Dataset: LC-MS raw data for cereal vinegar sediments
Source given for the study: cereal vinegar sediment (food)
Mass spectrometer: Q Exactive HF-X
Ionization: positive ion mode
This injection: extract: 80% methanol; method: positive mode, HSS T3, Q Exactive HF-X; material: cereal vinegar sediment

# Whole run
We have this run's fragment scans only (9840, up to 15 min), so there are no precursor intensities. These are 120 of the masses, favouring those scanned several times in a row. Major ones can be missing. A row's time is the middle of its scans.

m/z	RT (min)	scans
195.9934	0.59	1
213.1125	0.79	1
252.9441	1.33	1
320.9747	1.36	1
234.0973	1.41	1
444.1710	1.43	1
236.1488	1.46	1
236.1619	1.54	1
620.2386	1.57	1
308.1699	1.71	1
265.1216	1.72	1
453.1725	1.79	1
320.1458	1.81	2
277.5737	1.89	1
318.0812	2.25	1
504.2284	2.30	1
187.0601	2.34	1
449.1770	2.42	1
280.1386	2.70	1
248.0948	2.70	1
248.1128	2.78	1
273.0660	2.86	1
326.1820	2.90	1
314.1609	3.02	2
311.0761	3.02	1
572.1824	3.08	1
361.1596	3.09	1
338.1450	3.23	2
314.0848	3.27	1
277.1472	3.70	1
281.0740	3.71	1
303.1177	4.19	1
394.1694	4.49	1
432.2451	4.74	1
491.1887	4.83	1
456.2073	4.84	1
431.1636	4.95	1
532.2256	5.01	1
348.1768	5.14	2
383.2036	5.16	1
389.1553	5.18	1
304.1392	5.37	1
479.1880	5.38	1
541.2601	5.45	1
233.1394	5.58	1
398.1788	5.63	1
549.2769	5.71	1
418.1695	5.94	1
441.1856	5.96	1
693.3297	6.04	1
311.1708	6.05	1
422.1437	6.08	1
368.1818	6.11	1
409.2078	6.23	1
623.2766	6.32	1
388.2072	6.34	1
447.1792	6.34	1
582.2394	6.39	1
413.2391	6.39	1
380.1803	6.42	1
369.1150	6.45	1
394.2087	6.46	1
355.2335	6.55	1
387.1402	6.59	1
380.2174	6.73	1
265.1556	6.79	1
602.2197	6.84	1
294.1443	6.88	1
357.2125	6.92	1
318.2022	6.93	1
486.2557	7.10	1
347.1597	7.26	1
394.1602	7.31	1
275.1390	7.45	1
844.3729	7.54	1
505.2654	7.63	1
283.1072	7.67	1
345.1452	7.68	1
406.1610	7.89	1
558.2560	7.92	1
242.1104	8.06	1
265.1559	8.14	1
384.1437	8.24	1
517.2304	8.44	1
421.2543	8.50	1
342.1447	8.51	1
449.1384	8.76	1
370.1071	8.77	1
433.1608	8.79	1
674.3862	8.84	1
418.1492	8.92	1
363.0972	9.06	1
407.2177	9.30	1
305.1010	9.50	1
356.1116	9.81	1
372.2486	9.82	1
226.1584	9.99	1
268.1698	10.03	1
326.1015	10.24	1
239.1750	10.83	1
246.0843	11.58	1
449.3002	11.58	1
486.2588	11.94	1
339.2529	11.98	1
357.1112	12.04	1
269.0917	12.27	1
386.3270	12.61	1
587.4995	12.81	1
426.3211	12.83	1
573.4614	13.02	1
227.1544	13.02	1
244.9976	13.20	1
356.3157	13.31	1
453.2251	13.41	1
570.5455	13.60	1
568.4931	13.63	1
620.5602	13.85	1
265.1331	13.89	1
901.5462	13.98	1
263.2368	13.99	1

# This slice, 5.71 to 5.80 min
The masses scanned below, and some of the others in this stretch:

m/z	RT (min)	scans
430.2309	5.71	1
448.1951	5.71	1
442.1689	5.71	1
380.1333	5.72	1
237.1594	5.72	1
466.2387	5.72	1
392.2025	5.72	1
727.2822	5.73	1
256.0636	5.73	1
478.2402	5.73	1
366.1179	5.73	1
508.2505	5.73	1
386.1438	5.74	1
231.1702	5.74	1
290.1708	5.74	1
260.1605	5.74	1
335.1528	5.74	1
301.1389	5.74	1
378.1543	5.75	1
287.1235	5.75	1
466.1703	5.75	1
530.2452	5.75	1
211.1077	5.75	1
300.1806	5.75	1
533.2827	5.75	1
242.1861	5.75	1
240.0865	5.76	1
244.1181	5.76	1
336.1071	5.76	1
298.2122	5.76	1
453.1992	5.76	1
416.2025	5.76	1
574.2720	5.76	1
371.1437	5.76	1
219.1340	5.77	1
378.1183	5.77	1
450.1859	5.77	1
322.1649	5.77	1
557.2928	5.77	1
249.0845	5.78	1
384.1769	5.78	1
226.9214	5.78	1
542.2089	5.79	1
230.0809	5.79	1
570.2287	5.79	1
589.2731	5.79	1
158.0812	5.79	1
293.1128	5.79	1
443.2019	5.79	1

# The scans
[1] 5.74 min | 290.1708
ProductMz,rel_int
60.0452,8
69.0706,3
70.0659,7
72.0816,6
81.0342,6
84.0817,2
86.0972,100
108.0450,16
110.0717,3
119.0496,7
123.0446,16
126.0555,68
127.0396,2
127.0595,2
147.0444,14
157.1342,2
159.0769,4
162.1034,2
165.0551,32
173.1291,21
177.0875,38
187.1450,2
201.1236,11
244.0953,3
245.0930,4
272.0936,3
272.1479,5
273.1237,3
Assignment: Ion C12H24N3O5+, likely [M+H]+ of C12H23N3O5; structure open.

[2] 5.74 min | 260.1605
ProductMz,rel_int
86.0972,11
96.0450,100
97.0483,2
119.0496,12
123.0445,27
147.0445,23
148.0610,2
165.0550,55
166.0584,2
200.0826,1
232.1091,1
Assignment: Ion C11H22N3O4+, likely [M+H]+ of C11H21N3O4; structure open. A better scan would help confirm this.

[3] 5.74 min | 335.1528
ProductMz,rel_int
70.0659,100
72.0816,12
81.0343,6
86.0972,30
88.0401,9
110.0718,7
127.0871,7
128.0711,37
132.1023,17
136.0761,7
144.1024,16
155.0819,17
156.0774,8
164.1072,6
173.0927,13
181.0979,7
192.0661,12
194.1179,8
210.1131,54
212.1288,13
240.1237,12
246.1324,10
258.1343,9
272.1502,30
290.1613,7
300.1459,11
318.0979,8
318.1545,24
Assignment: Small ions: 155.0819 C7H11N2O2+, 132.1023 C6H14NO2+, 128.0711 C6H10NO2+, 86.0972 C5H12N+, 70.0659 C4H8N+. Commonly read as 86.0972 (leucine or isoleucine immonium), 70.0659 (proline immonium), though other structures fit. No confident formula. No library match.

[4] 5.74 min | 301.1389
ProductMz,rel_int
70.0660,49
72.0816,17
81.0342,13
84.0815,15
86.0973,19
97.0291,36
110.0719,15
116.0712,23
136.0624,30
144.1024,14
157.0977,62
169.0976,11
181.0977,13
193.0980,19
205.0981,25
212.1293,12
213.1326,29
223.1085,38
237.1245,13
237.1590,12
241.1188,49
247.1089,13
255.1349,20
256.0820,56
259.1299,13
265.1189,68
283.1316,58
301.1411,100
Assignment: Mass differences fit 2 H2O to 265.1189, C2H7N to 256.0820, CH2O2 to 255.1349, C2H4O2 to 241.1188. Ion formula probably C13H21N2O6+.

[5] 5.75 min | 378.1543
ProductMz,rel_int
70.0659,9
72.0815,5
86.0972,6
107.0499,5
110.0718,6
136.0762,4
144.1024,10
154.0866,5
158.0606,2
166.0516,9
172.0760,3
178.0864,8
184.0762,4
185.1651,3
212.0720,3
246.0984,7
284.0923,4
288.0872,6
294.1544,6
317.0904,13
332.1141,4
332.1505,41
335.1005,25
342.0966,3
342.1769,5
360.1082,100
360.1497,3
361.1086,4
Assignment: Mass differences fit CH2O2 to 332.1505. Ion formula probably C19H24NO7+.

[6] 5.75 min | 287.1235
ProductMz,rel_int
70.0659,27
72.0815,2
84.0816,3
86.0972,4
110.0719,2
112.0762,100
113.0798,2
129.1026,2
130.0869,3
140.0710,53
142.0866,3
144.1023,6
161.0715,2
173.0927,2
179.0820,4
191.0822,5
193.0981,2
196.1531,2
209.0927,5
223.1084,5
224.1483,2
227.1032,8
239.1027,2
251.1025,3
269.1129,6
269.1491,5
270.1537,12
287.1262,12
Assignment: Composition C12H19N2O6+; not identified further. May be an in-source fragment.

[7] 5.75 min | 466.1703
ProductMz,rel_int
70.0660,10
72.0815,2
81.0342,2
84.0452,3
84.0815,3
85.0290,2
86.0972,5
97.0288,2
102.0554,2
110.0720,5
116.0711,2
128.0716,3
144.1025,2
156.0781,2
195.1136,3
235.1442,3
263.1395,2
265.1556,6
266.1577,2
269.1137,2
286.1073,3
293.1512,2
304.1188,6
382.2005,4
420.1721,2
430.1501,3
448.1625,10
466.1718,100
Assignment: Mass differences fit H2O to 448.1625, C6H10O5 to 304.1188, C6H12O6 to 286.1073. Ion formula probably C22H28NO10+.

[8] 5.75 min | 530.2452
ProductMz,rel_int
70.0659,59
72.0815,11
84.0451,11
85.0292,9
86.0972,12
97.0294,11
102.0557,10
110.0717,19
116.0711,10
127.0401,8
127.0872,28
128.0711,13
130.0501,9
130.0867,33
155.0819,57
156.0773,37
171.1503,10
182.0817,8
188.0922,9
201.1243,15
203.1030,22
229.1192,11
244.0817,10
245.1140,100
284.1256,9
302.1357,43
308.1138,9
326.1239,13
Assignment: Small ions: 156.0773 C6H10N3O2+, 155.0819 C7H11N2O2+, 130.0867 C6H12NO2+, 127.0872 C6H11N2O+, 70.0659 C4H8N+. Commonly read as 70.0659 (proline immonium), though other structures fit. Candidate ion formulas, none certain: C22H36N5O10+, score 0.10. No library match.

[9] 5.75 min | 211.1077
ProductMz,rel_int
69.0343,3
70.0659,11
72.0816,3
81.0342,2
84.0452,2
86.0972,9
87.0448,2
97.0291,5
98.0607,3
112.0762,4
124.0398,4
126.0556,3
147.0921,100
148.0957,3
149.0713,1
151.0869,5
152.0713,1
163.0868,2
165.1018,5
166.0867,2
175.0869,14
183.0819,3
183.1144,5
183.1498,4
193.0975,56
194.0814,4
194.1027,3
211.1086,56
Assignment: Composition C10H15N2O3+; not identified further.

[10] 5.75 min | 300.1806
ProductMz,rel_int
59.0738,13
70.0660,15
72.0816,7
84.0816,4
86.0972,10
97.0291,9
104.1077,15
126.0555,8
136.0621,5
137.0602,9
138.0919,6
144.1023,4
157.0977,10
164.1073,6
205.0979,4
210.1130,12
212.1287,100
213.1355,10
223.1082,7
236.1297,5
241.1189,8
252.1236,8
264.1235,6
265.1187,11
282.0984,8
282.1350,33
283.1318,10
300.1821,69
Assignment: Ion formula probably C15H26NO5+.

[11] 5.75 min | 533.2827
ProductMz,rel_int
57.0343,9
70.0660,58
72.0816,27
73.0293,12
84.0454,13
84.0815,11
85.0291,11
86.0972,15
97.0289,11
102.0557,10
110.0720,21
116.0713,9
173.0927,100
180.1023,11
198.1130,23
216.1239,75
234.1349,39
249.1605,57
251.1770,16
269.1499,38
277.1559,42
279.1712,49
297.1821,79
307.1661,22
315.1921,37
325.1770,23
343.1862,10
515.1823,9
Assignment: Small ions: 173.0927 C7H13N2O3+, 110.0720 C5H8N3+, 86.0972 C5H12N+, 72.0816 C4H10N+, 70.0660 C4H8N+. Commonly read as 110.0720 (histidine immonium), 70.0660 (proline immonium), though other structures fit. No confident formula. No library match.

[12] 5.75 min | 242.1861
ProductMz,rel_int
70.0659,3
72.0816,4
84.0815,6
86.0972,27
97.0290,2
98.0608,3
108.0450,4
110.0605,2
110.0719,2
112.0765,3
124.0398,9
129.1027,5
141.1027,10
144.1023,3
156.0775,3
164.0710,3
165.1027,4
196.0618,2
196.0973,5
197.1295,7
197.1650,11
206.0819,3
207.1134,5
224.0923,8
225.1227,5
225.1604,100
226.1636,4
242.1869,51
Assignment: Ion formula probably C12H24N3O2+.

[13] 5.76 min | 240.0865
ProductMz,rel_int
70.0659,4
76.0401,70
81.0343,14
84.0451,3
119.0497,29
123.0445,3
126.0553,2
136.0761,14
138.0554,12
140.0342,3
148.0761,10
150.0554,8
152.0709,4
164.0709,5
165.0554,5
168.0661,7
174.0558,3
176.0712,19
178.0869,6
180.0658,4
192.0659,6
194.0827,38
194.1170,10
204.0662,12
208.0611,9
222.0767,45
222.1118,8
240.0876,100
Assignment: Mass differences fit H2O to 222.0767, 2 H2O to 204.0662, CH2O2 to 194.0827, CH2O2 + H2O to 176.0712. Ion C11H14NO5+, likely [M+H]+ of C11H13NO5; structure open.

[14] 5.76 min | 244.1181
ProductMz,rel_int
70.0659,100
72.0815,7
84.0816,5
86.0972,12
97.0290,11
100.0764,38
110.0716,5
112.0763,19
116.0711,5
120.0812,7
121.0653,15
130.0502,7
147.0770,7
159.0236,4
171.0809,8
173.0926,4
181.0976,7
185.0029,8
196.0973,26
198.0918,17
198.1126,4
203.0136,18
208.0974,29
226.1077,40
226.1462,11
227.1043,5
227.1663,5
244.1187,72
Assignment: Ion formula probably C11H18NO5+.

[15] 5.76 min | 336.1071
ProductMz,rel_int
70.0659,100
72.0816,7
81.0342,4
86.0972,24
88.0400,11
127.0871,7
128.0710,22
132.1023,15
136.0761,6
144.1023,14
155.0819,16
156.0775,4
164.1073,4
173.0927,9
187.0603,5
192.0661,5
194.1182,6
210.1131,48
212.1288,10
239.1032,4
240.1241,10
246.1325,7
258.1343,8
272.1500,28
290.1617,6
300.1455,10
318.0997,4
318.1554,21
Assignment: Small ions: 132.1023 C6H14NO2+, 128.0710 C6H10NO2+, 86.0972 C5H12N+, 70.0659 C4H8N+. Commonly read as 86.0972 (leucine or isoleucine immonium), 70.0659 (proline immonium), though other structures fit. Candidate ion formulas, none certain: C16H18NO7+, score 0.86. If right, neutral C16H17NO7, [M+H]+. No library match.

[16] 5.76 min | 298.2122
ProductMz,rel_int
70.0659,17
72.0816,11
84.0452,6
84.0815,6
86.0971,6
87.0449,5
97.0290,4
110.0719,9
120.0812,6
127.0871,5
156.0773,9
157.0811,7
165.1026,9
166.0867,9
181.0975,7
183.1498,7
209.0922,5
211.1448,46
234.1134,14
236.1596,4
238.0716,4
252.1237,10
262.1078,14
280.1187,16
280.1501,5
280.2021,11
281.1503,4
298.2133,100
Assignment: Mass differences fit H2O to 280.2021. Small ions: 165.1026 C9H13N2O+, 156.0773 C6H10N3O2+, 110.0719 C5H8N3+, 72.0816 C4H10N+, 70.0659 C4H8N+. Commonly read as 110.0719 (histidine immonium), 70.0659 (proline immonium), though other structures fit. No confident formula. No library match.

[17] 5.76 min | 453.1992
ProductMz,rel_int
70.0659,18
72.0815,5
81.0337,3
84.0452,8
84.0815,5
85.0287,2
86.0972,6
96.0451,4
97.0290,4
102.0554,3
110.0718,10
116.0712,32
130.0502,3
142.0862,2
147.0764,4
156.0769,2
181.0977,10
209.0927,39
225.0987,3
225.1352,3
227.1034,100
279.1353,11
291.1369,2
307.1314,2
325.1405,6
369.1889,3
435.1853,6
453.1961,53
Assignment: Possibly a dimer of the ion at 227.1034. Small ions: 116.0712 C5H10NO2+, 110.0718 C5H8N3+, 86.0972 C5H12N+, 84.0452 C4H6NO+, 70.0659 C4H8N+. Commonly read as 70.0659 (proline immonium), though other structures fit. Candidate ion formulas, none certain: C23H30N2NaO6+, score 0.17; C20H29N4O8+, score 0.16; C21H25N8O4+, score 0.11. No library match.

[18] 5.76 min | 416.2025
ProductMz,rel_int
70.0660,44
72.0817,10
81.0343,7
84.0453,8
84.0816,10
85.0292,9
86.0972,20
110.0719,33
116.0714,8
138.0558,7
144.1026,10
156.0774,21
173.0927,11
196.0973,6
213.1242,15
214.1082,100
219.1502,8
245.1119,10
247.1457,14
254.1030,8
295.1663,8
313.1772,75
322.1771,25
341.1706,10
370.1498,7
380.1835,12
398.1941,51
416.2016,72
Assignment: Mass differences fit H2O to 398.1941, 2 H2O to 380.1835, C8H13NO5 to 213.1242. Small ions: 173.0927 C7H13N2O3+, 156.0774 C6H10N3O2+, 110.0719 C5H8N3+, 86.0972 C5H12N+, 70.0660 C4H8N+. Commonly read as 110.0719 (histidine immonium), 86.0972 (leucine or isoleucine immonium), 70.0660 (proline immonium), though other structures fit. Candidate ion formulas, none certain: C18H30N3O8+, score 0.90. If right, neutral C18H29N3O8, [M+H]+. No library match.

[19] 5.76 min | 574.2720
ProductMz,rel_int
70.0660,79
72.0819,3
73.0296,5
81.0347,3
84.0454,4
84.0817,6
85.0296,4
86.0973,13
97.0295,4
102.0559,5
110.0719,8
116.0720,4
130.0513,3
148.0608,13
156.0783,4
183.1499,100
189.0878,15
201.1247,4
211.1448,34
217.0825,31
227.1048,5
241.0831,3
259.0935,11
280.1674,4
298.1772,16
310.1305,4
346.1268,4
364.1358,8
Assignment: Ion C24H40N5O11+, likely [M+H]+ of C24H39N5O11; structure open.

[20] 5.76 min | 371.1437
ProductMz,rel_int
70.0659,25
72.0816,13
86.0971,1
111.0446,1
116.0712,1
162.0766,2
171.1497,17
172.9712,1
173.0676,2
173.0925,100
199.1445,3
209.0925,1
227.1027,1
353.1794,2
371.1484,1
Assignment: Small ions: 173.0925 C7H13N2O3+, 171.1497 C9H19N2O+, 72.0816 C4H10N+, 70.0659 C4H8N+. Commonly read as 70.0659 (proline immonium), though other structures fit. Candidate ion formulas, none certain: C16H23N2O8+, score 0.14. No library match.

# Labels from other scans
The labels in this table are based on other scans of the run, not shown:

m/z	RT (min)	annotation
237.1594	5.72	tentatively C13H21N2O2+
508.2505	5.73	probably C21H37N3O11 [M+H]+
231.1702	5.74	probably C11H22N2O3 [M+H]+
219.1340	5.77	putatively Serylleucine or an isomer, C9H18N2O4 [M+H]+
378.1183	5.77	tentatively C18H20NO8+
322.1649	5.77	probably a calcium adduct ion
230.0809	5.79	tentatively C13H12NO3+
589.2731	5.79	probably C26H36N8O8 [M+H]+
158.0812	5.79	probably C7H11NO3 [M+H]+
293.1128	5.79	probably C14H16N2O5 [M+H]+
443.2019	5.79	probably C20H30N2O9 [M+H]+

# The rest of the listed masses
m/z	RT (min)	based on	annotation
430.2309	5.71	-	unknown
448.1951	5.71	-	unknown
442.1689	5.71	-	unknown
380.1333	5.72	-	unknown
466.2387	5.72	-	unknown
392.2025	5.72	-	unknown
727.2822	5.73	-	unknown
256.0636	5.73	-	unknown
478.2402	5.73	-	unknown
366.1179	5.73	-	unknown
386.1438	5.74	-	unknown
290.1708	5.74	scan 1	probably C12H23N3O5 [M+H]+
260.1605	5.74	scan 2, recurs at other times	probably C11H21N3O4 [M+H]+ (perhaps background, or a peak's tail)
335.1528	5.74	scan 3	unknown
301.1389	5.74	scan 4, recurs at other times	tentatively C13H21N2O6+ (perhaps background, or a peak's tail)
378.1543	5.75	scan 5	tentatively C19H24NO7+
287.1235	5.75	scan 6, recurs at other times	C12H19N2O6+ (perhaps background, or a peak's tail)
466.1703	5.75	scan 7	tentatively C22H28NO10+
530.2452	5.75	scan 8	unknown
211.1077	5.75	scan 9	C10H15N2O3+
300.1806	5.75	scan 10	tentatively C15H26NO5+
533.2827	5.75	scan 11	unknown
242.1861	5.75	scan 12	tentatively C12H24N3O2+
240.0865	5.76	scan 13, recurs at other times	probably C11H13NO5 [M+H]+ (perhaps background, or a peak's tail)
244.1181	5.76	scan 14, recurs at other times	tentatively C11H18NO5+ (perhaps background, or a peak's tail)
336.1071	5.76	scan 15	unknown
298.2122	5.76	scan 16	unknown
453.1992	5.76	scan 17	unknown
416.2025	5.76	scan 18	unknown
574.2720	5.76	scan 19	probably C24H39N5O11 [M+H]+
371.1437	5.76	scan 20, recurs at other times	unknown (perhaps background, or a peak's tail)
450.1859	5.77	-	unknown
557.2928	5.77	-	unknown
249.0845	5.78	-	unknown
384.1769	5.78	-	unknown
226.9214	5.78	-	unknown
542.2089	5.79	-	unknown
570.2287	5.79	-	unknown